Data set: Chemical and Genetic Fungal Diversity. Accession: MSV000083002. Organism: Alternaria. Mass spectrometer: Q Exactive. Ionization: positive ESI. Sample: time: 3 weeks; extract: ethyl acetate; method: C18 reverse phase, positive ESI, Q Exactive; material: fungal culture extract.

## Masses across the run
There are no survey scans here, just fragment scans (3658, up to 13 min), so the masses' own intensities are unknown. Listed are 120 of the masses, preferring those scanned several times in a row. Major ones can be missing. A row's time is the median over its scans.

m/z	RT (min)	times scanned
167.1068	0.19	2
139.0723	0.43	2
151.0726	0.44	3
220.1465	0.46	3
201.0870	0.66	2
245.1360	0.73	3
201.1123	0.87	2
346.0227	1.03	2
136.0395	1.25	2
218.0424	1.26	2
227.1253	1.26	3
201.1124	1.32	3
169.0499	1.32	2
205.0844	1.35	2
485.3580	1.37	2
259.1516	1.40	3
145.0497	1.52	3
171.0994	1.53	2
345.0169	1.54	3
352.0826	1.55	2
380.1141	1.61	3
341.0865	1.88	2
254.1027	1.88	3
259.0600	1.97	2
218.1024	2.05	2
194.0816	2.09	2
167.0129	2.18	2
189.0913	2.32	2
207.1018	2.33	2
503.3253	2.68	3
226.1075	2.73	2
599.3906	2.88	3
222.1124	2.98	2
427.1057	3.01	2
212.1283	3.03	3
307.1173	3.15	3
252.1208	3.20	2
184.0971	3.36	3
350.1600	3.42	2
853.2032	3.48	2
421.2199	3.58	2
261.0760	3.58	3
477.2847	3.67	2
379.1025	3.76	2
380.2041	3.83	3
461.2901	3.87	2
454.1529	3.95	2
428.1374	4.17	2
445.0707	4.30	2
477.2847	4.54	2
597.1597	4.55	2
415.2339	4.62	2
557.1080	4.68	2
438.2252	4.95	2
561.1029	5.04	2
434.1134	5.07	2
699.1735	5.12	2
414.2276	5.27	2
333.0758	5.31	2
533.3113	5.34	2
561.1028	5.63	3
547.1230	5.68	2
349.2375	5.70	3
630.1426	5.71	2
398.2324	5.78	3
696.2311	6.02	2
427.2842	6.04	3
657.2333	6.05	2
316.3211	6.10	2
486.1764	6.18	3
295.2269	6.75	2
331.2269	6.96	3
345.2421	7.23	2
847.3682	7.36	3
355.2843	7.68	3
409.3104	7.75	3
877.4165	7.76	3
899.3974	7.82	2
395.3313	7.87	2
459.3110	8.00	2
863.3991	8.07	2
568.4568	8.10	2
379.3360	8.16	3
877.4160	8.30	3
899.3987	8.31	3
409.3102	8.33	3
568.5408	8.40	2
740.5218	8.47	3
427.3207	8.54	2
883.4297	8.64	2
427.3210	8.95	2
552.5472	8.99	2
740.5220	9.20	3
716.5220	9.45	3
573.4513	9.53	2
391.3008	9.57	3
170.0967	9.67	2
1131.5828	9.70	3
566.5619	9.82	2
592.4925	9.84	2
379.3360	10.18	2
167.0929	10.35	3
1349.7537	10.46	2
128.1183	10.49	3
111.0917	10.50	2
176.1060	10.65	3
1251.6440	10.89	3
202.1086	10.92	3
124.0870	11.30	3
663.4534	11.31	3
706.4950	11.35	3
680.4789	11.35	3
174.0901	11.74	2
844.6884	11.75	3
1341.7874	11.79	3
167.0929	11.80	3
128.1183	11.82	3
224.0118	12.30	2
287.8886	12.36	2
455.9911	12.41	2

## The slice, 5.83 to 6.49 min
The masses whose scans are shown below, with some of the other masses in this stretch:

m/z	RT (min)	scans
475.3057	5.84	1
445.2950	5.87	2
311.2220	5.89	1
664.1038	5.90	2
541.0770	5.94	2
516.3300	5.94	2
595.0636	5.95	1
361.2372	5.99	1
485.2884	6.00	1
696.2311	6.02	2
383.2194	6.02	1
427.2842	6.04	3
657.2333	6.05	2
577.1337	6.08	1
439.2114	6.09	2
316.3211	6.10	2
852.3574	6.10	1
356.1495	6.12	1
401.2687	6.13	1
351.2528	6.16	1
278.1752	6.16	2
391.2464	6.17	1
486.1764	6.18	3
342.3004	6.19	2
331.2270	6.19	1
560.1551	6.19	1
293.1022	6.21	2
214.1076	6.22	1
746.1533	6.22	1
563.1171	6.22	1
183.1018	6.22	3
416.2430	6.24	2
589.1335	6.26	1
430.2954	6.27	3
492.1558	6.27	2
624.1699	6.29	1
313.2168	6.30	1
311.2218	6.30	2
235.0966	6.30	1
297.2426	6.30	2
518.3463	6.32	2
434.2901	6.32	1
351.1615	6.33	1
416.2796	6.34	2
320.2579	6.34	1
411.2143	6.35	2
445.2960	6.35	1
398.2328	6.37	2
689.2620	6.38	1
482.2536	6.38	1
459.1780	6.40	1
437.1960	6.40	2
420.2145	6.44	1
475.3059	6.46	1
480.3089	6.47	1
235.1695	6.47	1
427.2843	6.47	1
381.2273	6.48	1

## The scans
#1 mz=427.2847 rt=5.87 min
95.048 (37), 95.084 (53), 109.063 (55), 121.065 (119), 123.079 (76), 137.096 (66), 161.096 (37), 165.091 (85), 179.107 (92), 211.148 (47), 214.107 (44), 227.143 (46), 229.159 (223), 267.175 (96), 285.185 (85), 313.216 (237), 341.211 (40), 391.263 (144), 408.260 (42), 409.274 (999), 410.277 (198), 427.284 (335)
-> Ion formula C27H39O4+; adduct and structure open. (p = 1.00).
Peak formulas, by exact mass:
m/z 121.065 C8H9O+
m/z 137.096 C9H13O+
m/z 165.091 C10H13O2+
m/z 179.107 C11H15O2+
m/z 211.148 C16H19+
m/z 227.143 C16H19O+
m/z 229.159 C16H21O+
m/z 267.175 C19H23O+
m/z 285.185 C19H25O2+
m/z 313.216 C21H29O2+
m/z 391.263 C27H35O2+ (2 H2O lost)
m/z 409.274 C27H37O3+ (H2O lost)
m/z 427.284 precursor

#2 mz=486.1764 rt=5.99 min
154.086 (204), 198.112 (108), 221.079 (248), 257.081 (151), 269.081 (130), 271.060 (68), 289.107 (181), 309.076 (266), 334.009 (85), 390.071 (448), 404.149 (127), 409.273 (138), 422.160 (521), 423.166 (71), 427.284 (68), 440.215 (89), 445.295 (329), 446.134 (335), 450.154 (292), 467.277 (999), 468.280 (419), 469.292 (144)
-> Ion formula C25H28NO9+; adduct and structure open. A better scan would help confirm this.

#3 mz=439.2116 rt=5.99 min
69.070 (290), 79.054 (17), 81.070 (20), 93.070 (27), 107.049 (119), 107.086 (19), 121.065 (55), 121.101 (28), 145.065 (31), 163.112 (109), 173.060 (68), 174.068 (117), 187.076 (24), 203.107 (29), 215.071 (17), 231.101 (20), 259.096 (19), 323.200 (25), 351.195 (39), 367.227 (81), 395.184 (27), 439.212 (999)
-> Ion formula C26H31O6+; adduct and structure open. (p = 0.97).
Peak formulas, by exact mass:
m/z 69.070 C5H9+
m/z 79.054 C6H7+
m/z 81.070 C6H9+
m/z 93.070 C7H9+
m/z 107.049 C7H7O+
m/z 107.086 C8H11+
m/z 121.065 C8H9O+
m/z 121.101 C9H13+
m/z 145.065 C10H9O+
m/z 163.112 C11H15O+
m/z 173.060 C11H9O2+
m/z 174.068 C11H10O2+•
m/z 187.076 C12H11O2+
m/z 203.107 C13H15O2+
m/z 215.071 C13H11O3+
m/z 231.101 C14H15O3+
m/z 259.096 C15H15O4+
m/z 323.200 C22H27O2+
m/z 351.195 C23H27O3+ (C3H4O3 lost)
m/z 367.227 C24H31O3+ (C2O3 lost)
m/z 395.184 C24H27O5+ (C2H4O lost)
m/z 439.212 precursor

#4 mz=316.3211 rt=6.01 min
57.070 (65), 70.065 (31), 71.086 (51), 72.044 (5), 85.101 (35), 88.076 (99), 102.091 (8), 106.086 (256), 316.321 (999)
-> Ion formula C19H42NO2+; adduct and structure open. (p = 1.00).
Peak formulas, by exact mass:
m/z 57.070 C4H9+
m/z 71.086 C5H11+
m/z 85.101 C6H13+
m/z 316.321 precursor

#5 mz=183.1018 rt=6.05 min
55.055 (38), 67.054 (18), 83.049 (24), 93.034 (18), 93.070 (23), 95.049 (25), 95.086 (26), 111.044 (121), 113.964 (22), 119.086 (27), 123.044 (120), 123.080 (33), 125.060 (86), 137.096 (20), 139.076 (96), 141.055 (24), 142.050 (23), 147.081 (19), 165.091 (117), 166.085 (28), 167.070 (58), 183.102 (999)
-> C10H15O3+; most likely C10H14O3 as [M+H]+. No structure assigned. (p = 0.87).
Peak formulas, by exact mass:
m/z 55.055 C4H7+
m/z 67.054 C5H7+
m/z 83.049 C5H7O+
m/z 93.034 C6H5O+ (C4H10O2 lost)
m/z 93.070 C7H9+ (C3H6O3 lost)
m/z 95.049 C6H7O+ (C4H8O2 lost)
m/z 95.086 C7H11+ (C3H4O3 lost)
m/z 111.044 C6H7O2+ (C4H8O lost)
m/z 119.086 C9H11+ (CH2O2 + H2O lost)
m/z 123.044 C7H7O2+ (C3H8O lost)
m/z 123.080 C8H11O+ (C2H4O2 lost)
m/z 125.060 C7H9O2+ (C3H6O lost)
m/z 137.096 C9H13O+ (CH2O2 lost)
m/z 139.076 C8H11O2+ (C2H4O lost)
m/z 141.055 C7H9O3+ (C3H6 lost)
m/z 147.081 C10H11O+ (2 H2O lost)
m/z 165.091 C10H13O2+ (H2O lost)
m/z 167.070 C9H11O3+ (CH4 lost)
m/z 183.102 precursor

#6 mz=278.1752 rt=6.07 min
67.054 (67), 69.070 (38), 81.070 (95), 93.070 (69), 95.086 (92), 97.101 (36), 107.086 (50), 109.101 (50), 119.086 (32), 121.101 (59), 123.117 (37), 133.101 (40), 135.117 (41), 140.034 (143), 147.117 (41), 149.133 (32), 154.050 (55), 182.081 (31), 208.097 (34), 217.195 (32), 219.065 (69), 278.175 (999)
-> C16H24NO3+; most likely C16H23NO3 as [M+H]+. No structure assigned. (p = 0.98).
Peak formulas, by exact mass:
m/z 67.054 C5H7+
m/z 69.070 C5H9+
m/z 81.070 C6H9+
m/z 93.070 C7H9+
m/z 95.086 C7H11+
m/z 97.101 C7H13+
m/z 107.086 C8H11+
m/z 109.101 C8H13+
m/z 119.086 C9H11+
m/z 121.101 C9H13+
m/z 123.117 C9H15+
m/z 133.101 C10H13+
m/z 135.117 C10H15+
m/z 140.034 C6H6NO3+
m/z 147.117 C11H15+
m/z 149.133 C11H17+
m/z 154.050 C7H8NO3+
m/z 182.081 C9H12NO3+ (C7H12 lost)
m/z 208.097 C11H14NO3+ (C5H10 lost)
m/z 278.175 precursor
Structure candidates for C16H23NO3 [M+H]+, most likely first:
Cordypyridone B, C=CC1(C)CC(C)CC(C)C1c1c(O)ccn(O)c1=O 0.18
CC1CC(C)C2c3c(ccn(O)c3=O)OC(C)C2(C)C1 0.08
Asperpyridone A, COn1ccc2c(c1=O)C1C(C)CC(C)CC1C(C)O2 0.04
Hypocrellutin A, CC1CC(C)C2c3c(ccn(O)c3=O)OC(C)(C1)C2C 0.04
Methyl pyridoxatin, C=CC1CC(C)CC(C)C1c1c(O)ccn(OC)c1=O 0.03
not listed 0.63

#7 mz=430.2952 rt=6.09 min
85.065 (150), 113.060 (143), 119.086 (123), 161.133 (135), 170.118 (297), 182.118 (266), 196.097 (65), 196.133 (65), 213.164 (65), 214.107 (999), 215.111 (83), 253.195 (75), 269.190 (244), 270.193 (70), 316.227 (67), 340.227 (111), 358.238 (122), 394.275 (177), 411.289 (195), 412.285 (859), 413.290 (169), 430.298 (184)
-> Level 3: C26H39NO4 | [M+H]+ | CCC(C)c1c(O)c(C(=O)C2C3C(C)CC(C)CC3C=CC2C2(C)OC2C)c(O)n1C or isomer.
Peak formulas, by exact mass:
m/z 119.086 C9H11+
m/z 161.133 C12H17+
m/z 170.118 C9H16NO2+
m/z 182.118 C10H16NO2+
m/z 196.097 C10H14NO3+
m/z 196.133 C11H18NO2+
m/z 213.164 C16H21+
m/z 214.107 C10H16NO4+
m/z 316.227 C20H30NO2+
m/z 340.227 C22H30NO2+ (C4H10O2 lost)
m/z 358.238 C22H32NO3+ (C4H8O lost)
m/z 394.275 C26H36NO2+ (2 H2O lost)
m/z 412.285 C26H38NO3+ (H2O lost)
m/z 430.298 precursor

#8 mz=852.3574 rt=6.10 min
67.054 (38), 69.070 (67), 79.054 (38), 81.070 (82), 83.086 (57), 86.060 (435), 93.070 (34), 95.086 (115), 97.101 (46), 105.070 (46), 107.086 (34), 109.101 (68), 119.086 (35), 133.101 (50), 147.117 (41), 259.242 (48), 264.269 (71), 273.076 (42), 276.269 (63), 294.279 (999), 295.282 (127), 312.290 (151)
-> Fragments with one fitting formula: 133.101 C10H13+, 109.101 C8H13+, 95.086 C7H11+, 86.060 C4H8NO+, 83.086 C6H11+, 81.070 C6H9+, 69.070 C5H9+.

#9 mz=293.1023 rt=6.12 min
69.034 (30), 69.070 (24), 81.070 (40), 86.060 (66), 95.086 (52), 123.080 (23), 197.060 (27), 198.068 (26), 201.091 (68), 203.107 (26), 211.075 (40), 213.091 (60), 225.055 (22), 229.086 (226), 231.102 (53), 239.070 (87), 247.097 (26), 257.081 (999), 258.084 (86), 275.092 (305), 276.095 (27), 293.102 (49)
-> [M+H]+ of C15H16O6. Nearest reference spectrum Altenuene, COc1cc(O)c2c(c1)C1=CC(O)C(O)CC1(C)OC2=O; the fit is partial, so an isomer is as likely.
Peak formulas, by exact mass:
m/z 197.060 C13H9O2+
m/z 201.091 C13H13O2+ (C2H4O4 lost)
m/z 203.107 C13H15O2+ (C2H2O4 lost)
m/z 211.075 C14H11O2+
m/z 213.091 C14H13O2+ (CH4O4 lost)
m/z 225.055 C14H9O3+
m/z 229.086 C14H13O3+ (CH2O2 + H2O lost)
m/z 231.102 C14H15O3+ (CH2O3 lost)
m/z 239.070 C15H11O3+ (3 H2O lost)
m/z 247.097 C14H15O4+ (CH2O2 lost)
m/z 257.081 C15H13O4+ (2 H2O lost)
m/z 275.092 C15H15O5+ (H2O lost)
m/z 293.102 precursor

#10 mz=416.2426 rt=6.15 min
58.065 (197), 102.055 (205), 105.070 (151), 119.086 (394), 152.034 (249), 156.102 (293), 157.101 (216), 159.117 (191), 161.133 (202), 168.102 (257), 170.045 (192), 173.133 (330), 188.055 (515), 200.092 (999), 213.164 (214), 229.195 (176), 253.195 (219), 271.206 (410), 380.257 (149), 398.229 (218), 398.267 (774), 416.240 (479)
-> C24H34NO5+; most likely C24H33NO5 as [M+H]+. No structure assigned. (p = 0.92).
Peak formulas, by exact mass:
m/z 58.065 C3H8N+
m/z 102.055 C4H8NO2+
m/z 105.070 C8H9+
m/z 119.086 C9H11+
m/z 152.034 C7H6NO3+
m/z 156.102 C8H14NO2+
m/z 157.101 C12H13+
m/z 159.117 C12H15+
m/z 161.133 C12H17+
m/z 168.102 C9H14NO2+
m/z 170.045 C7H8NO4+
m/z 173.133 C13H17+
m/z 188.055 C7H10NO5+
m/z 200.092 C9H14NO4+
m/z 213.164 C16H21+
m/z 229.195 C17H25+
m/z 253.195 C19H25+
m/z 271.206 C19H27O+
m/z 416.240 precursor

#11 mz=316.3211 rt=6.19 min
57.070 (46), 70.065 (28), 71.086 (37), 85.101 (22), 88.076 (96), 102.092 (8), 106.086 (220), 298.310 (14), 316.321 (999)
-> Ion formula C19H42NO2+; adduct and structure open. (p = 1.00).
Peak formulas, by exact mass:
m/z 57.070 C4H9+
m/z 71.086 C5H11+
m/z 85.101 C6H13+
m/z 298.310 C19H40NO+ (H2O lost)
m/z 316.321 precursor

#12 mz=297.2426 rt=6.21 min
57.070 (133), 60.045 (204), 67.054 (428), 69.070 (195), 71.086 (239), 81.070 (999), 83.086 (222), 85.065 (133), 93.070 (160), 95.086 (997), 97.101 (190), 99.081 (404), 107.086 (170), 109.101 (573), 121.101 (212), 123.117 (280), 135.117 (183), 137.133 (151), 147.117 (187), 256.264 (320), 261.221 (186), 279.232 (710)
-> Ion formula C18H33O3+; adduct and structure open. (p = 1.00).
Peak formulas, by exact mass:
m/z 57.070 C4H9+
m/z 67.054 C5H7+
m/z 69.070 C5H9+
m/z 71.086 C5H11+
m/z 81.070 C6H9+
m/z 83.086 C6H11+
m/z 85.065 C5H9O+
m/z 93.070 C7H9+
m/z 95.086 C7H11+
m/z 97.101 C7H13+
m/z 99.081 C6H11O+
m/z 107.086 C8H11+
m/z 109.101 C8H13+
m/z 121.101 C9H13+
m/z 123.117 C9H15+
m/z 135.117 C10H15+
m/z 137.133 C10H17+
m/z 147.117 C11H15+
m/z 261.221 C18H29O+ (2 H2O lost)
m/z 279.232 C18H31O2+ (H2O lost)

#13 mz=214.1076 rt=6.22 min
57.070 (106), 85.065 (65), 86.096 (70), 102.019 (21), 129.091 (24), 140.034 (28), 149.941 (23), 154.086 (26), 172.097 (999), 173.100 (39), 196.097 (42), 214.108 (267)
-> Ion formula C10H16NO4+; adduct and structure open. (p = 1.00).
Peak formulas, by exact mass:
m/z 57.070 C4H9+
m/z 85.065 C5H9O+
m/z 86.096 C5H12N+
m/z 172.097 C8H14NO3+ (C2H2O lost)
m/z 196.097 C10H14NO3+ (H2O lost)
m/z 214.108 precursor

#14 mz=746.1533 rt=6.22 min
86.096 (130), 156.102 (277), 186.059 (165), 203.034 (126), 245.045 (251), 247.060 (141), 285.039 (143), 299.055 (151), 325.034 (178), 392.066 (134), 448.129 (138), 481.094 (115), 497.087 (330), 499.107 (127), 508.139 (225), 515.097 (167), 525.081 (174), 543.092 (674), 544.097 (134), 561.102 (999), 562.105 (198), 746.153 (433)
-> Fragments with one fitting formula: 156.102 C8H14NO2+, 86.096 C5H12N+.

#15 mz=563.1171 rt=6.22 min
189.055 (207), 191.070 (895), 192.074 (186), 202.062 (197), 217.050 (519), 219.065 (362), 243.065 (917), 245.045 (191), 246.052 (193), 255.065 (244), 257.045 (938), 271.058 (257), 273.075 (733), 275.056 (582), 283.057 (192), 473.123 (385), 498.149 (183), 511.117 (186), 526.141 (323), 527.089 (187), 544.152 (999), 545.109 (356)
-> C29H23O12+; most likely C29H22O12 as [M+H]+. No structure assigned. (p = 0.95).
Peak formulas, by exact mass:
m/z 189.055 C11H9O3+
m/z 191.070 C11H11O3+
m/z 202.062 C12H10O3+•
m/z 217.050 C12H9O4+
m/z 219.065 C12H11O4+
m/z 243.065 C14H11O4+
m/z 245.045 C13H9O5+
m/z 246.052 C13H10O5+•
m/z 255.065 C15H11O4+
m/z 257.045 C14H9O5+
m/z 273.075 C15H13O5+
m/z 275.056 C14H11O6+
m/z 473.123 C27H21O8+ (C2H2O4 lost)
m/z 545.109 C29H21O11+ (H2O lost)

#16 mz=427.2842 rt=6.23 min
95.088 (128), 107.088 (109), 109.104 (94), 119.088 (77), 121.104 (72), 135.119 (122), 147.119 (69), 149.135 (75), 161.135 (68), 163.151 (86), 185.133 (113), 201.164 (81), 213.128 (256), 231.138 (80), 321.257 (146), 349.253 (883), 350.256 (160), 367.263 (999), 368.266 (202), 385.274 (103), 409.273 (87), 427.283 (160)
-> Ion formula C27H39O4+; adduct and structure open. (p = 0.99).
Peak formulas, by exact mass:
m/z 185.133 C14H17+
m/z 201.164 C15H21+
m/z 213.128 C15H17O+
m/z 231.138 C15H19O2+
m/z 321.257 C24H33+
m/z 349.253 C25H33O+ (C2H6O3 lost)
m/z 367.263 C25H35O2+ (C2H4O2 lost)
m/z 385.274 C25H37O3+ (C2H2O lost)
m/z 409.273 C27H37O3+ (H2O lost)
m/z 427.283 precursor

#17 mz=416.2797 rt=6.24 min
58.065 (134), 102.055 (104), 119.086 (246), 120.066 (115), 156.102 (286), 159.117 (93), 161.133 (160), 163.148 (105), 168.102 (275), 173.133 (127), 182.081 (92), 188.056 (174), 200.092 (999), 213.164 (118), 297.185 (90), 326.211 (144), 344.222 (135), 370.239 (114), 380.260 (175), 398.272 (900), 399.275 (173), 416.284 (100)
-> C25H38NO4+; most likely C25H37NO4 as [M+H]+. No structure assigned. (p = 0.97).
Peak formulas, by exact mass:
m/z 58.065 C3H8N+
m/z 102.055 C4H8NO2+
m/z 119.086 C9H11+
m/z 120.066 C4H10NO3+
m/z 156.102 C8H14NO2+
m/z 159.117 C12H15+
m/z 161.133 C12H17+
m/z 163.148 C12H19+
m/z 168.102 C9H14NO2+
m/z 173.133 C13H17+
m/z 182.081 C9H12NO3+
m/z 200.092 C9H14NO4+
m/z 213.164 C16H21+
m/z 297.185 C20H25O2+
m/z 326.211 C21H28NO2+ (C4H10O2 lost)
m/z 344.222 C21H30NO3+ (C4H8O lost)
m/z 370.239 C23H32NO3+ (C2H6O lost)
m/z 416.284 precursor
Structure candidates for C25H37NO4 [M+H]+, most likely first:
CC1CC(C)C2C(C=CC(C3(C)OC3C)C2C(=O)C2=C(O)N(C)C(C(C)C)C2=O)C1 0.22
not listed 0.78

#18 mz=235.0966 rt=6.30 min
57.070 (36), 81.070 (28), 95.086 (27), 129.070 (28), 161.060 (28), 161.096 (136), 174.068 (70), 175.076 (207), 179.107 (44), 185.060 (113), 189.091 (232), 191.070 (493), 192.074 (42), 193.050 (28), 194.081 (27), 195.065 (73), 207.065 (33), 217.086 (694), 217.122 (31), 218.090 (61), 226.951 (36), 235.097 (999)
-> C13H15O4+; most likely C13H14O4 as [M+H]+. No structure assigned. (p = 0.84).
Peak formulas, by exact mass:
m/z 57.070 C4H9+
m/z 81.070 C6H9+
m/z 129.070 C10H9+
m/z 161.096 C11H13O+ (C2H2O3 lost)
m/z 174.068 C11H10O2+•
m/z 175.076 C11H11O2+ (C2H4O2 lost)
m/z 179.107 C11H15O2+ (C2O2 lost)
m/z 185.060 C12H9O2+
m/z 189.091 C12H13O2+ (CH2O2 lost)
m/z 191.070 C11H11O3+ (C2H4O lost)
m/z 193.050 C10H9O4+ (C3H6 lost)
m/z 195.065 C10H11O4+ (C3H4 lost)
m/z 207.065 C11H11O4+ (C2H4 lost)
m/z 217.086 C13H13O3+ (H2O lost)
m/z 235.097 precursor

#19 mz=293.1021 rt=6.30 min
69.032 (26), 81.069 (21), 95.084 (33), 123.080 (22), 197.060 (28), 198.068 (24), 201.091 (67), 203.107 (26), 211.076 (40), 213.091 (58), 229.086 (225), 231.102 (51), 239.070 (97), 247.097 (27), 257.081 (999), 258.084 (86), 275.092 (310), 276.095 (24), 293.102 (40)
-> [M+H]+ of Altenuene (C15H16O6); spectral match. COc1cc(O)c2c(c1)C1=CC(O)C(O)CC1(C)OC2=O.
Peak formulas, by exact mass:
m/z 197.060 C13H9O2+
m/z 201.091 C13H13O2+ (C2H4O4 lost)
m/z 203.107 C13H15O2+ (C2H2O4 lost)
m/z 211.076 C14H11O2+
m/z 213.091 C14H13O2+ (CH4O4 lost)
m/z 229.086 C14H13O3+ (CH2O2 + H2O lost)
m/z 231.102 C14H15O3+ (CH2O3 lost)
m/z 239.070 C15H11O3+ (3 H2O lost)
m/z 247.097 C14H15O4+ (CH2O2 lost)
m/z 257.081 C15H13O4+ (2 H2O lost)
m/z 275.092 C15H15O5+ (H2O lost)
m/z 293.102 precursor

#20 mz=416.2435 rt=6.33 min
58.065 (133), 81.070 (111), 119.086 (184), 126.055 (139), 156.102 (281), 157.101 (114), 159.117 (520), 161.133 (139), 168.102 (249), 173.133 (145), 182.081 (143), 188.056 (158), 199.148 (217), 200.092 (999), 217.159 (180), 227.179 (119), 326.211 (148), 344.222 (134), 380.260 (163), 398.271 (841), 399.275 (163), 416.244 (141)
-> C24H34NO5+; most likely C24H33NO5 as [M+H]+. No structure assigned. (p = 0.92).
Peak formulas, by exact mass:
m/z 58.065 C3H8N+
m/z 81.070 C6H9+
m/z 119.086 C9H11+
m/z 126.055 C6H8NO2+
m/z 156.102 C8H14NO2+
m/z 157.101 C12H13+
m/z 159.117 C12H15+
m/z 161.133 C12H17+
m/z 168.102 C9H14NO2+
m/z 173.133 C13H17+
m/z 182.081 C9H12NO3+
m/z 188.056 C7H10NO5+
m/z 199.148 C15H19+
m/z 200.092 C9H14NO4+
m/z 217.159 C15H21O+
m/z 227.179 C17H23+
m/z 326.211 C21H28NO2+ (C3H6O3 lost)
m/z 344.222 C21H30NO3+ (C3H4O2 lost)
m/z 416.244 precursor

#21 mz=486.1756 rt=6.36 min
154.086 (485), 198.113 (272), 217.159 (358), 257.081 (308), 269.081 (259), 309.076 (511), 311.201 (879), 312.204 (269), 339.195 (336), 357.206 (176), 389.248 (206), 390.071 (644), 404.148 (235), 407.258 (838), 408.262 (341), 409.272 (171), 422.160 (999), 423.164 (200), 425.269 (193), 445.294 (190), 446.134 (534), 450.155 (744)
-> C25H28NO9+; most likely C25H27NO9 as [M+H]+. No structure assigned. A better scan would help confirm this. (p = 0.70).
Peak formulas, by exact mass:
m/z 154.086 C8H12NO2+
m/z 198.113 C10H16NO3+
m/z 217.159 C15H21O+
m/z 257.081 C15H13O4+
m/z 269.081 C16H13O4+
m/z 309.076 C18H13O5+
m/z 339.195 C22H27O3+
m/z 404.148 C24H22NO5+
m/z 422.160 C24H24NO6+ (CH2O2 + H2O lost)
m/z 450.155 C25H24NO7+ (2 H2O lost)

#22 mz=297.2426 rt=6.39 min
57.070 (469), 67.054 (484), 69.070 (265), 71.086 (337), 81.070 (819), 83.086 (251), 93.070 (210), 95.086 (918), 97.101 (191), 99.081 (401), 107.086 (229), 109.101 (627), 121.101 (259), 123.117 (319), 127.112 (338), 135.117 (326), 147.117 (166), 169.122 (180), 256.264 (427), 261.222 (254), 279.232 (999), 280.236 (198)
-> Ion formula C18H33O3+; adduct and structure open. (p = 1.00).
Peak formulas, by exact mass:
m/z 57.070 C4H9+
m/z 67.054 C5H7+
m/z 69.070 C5H9+
m/z 71.086 C5H11+
m/z 81.070 C6H9+
m/z 83.086 C6H11+
m/z 93.070 C7H9+
m/z 95.086 C7H11+
m/z 97.101 C7H13+
m/z 99.081 C6H11O+
m/z 107.086 C8H11+
m/z 109.101 C8H13+
m/z 121.101 C9H13+
m/z 123.117 C9H15+
m/z 127.112 C8H15O+
m/z 135.117 C10H15+
m/z 147.117 C11H15+
m/z 169.122 C10H17O2+
m/z 261.222 C18H29O+ (2 H2O lost)
m/z 279.232 C18H31O2+ (H2O lost)

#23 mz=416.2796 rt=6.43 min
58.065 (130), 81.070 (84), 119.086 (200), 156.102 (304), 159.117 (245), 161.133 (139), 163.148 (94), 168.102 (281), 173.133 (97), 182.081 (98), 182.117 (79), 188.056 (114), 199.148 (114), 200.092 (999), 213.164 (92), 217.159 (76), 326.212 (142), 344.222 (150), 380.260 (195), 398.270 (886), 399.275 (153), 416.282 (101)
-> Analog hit: a known compound | CCC(C)c1c(O)c(C(=O)C2C3C(C)CC(C)CC3C=CC2C2(C)OC2C)c(O)n1C | [M+H]+ | delta -14.0157 | -CH2. Formula C25H37NO4, [M+H]+. Likely change: one CH2 fewer (demethylated form or lower homolog). The formula is firmer than the structure.
Peak formulas, by exact mass:
m/z 81.070 C6H9+
m/z 119.086 C9H11+
m/z 156.102 C8H14NO2+
m/z 159.117 C12H15+
m/z 161.133 C12H17+
m/z 163.148 C12H19+
m/z 168.102 C9H14NO2+
m/z 182.081 C9H12NO3+
m/z 182.117 C10H16NO2+
m/z 199.148 C15H19+
m/z 200.092 C9H14NO4+
m/z 213.164 C16H21+
m/z 217.159 C15H21O+
m/z 326.212 C21H28NO2+ (C4H10O2 lost)
m/z 344.222 C21H30NO3+ (C4H8O lost)
m/z 380.260 C25H34NO2+ (2 H2O lost)
m/z 398.270 C25H36NO3+ (H2O lost)
m/z 416.282 precursor

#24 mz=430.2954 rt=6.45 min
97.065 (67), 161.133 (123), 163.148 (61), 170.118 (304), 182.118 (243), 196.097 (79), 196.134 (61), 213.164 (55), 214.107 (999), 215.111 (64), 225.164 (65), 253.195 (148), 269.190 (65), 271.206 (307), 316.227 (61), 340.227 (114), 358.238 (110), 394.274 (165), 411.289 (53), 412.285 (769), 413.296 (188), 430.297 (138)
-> C26H39NO4, [M+H]+, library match (level 2). SMILES CCC(C)c1c(O)c(C(=O)C2C3C(C)CC(C)CC3C=CC2C2(C)OC2C)c(O)n1C.
Peak formulas, by exact mass:
m/z 97.065 C6H9O+
m/z 161.133 C12H17+
m/z 163.148 C12H19+
m/z 170.118 C9H16NO2+
m/z 182.118 C10H16NO2+
m/z 196.097 C10H14NO3+
m/z 196.134 C11H18NO2+
m/z 213.164 C16H21+
m/z 214.107 C10H16NO4+
m/z 225.164 C17H21+
m/z 316.227 C20H30NO2+
m/z 340.227 C22H30NO2+ (C4H10O2 lost)
m/z 358.238 C22H32NO3+ (C4H8O lost)
m/z 394.274 C26H36NO2+ (2 H2O lost)
m/z 412.285 C26H38NO3+ (H2O lost)
m/z 430.297 precursor

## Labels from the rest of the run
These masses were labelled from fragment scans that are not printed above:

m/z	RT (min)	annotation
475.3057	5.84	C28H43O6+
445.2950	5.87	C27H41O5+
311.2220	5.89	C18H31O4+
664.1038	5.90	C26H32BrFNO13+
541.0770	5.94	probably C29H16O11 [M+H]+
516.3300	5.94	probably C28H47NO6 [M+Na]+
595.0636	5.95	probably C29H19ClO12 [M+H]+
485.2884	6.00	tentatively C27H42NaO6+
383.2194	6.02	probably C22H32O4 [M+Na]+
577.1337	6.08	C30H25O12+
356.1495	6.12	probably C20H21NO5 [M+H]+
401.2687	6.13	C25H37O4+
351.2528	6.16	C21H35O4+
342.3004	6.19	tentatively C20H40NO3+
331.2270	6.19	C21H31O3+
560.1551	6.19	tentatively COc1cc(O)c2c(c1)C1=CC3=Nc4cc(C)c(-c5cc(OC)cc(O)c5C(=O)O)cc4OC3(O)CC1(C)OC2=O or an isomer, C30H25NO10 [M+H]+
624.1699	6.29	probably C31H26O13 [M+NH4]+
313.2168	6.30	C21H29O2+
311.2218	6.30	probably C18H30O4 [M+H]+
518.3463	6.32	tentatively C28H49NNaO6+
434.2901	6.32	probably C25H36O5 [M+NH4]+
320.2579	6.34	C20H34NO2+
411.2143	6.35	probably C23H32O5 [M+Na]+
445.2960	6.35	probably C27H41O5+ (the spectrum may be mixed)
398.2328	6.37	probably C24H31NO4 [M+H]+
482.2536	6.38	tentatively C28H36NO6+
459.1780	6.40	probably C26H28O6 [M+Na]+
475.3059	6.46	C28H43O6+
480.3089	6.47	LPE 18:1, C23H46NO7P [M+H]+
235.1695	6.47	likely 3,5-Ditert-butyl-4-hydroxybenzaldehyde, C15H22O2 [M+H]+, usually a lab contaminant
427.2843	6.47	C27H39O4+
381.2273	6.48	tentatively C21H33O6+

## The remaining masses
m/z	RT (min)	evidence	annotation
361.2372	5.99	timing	probably [M+H]+ of the molecule that gives 383.2194 (C22H32O4)
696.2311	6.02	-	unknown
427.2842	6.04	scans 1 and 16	C27H39O4+
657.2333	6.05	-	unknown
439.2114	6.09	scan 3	C26H31O6+
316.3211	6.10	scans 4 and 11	C19H42NO2+
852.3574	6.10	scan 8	unknown
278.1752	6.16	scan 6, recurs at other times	probably C16H23NO3 [M+H]+ (perhaps background, or a peak's tail)
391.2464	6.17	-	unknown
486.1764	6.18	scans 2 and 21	probably C25H27NO9 [M+H]+
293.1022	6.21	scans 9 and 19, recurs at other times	putatively Altenuene, C15H16O6 [M+H]+ (perhaps background, or a peak's tail)
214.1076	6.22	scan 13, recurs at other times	C10H16NO4+ (perhaps background, or a peak's tail)
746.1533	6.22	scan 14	unknown
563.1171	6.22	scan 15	probably C29H22O12 [M+H]+
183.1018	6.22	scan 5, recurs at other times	probably C10H14O3 [M+H]+ (perhaps background, or a peak's tail)
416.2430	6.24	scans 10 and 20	probably C24H33NO5 [M+H]+
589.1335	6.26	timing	probably [M+H-H2O]+ of the molecule that gives 624.1699 (C31H26O13)
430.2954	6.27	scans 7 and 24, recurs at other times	putatively CCC(C)c1c(O)c(C(=O)C2C3C(C)CC(C)CC3C=CC2C2(C)OC2C)c(O)n1C, C26H39NO4 [M+H]+ (perhaps background, or a peak's tail)
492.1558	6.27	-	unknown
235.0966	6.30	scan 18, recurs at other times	probably C13H14O4 [M+H]+ (perhaps background, or a peak's tail)
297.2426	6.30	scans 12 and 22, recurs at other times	C18H33O3+ (perhaps background, or a peak's tail)
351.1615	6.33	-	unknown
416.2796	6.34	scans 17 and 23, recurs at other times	probably C25H37NO4 [M+H]+ (perhaps background, or a peak's tail)
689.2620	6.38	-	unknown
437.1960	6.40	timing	probably [M+H]+ of the molecule that gives 459.1780 (C26H28O6)
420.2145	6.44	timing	probably [M+Na]+ of the molecule that gives 398.2328 (C24H31NO4)

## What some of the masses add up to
- At 6.02 min, 2 masses probably come from one molecule, C22H32O4: 383.2194 [M+Na]+ and 361.2372 [M+H]+.
- At 6.29 min, 2 masses probably come from one molecule, C31H26O13: 624.1699 [M+NH4]+ and 589.1335 [M+H-H2O]+.
- At 6.37 min, 2 masses probably come from one molecule, C24H31NO4: 398.2328 [M+H]+ and 420.2145 [M+Na]+.
- At 6.40 min, 2 masses probably come from one molecule, C26H28O6: 459.1780 [M+Na]+ and 437.1960 [M+H]+.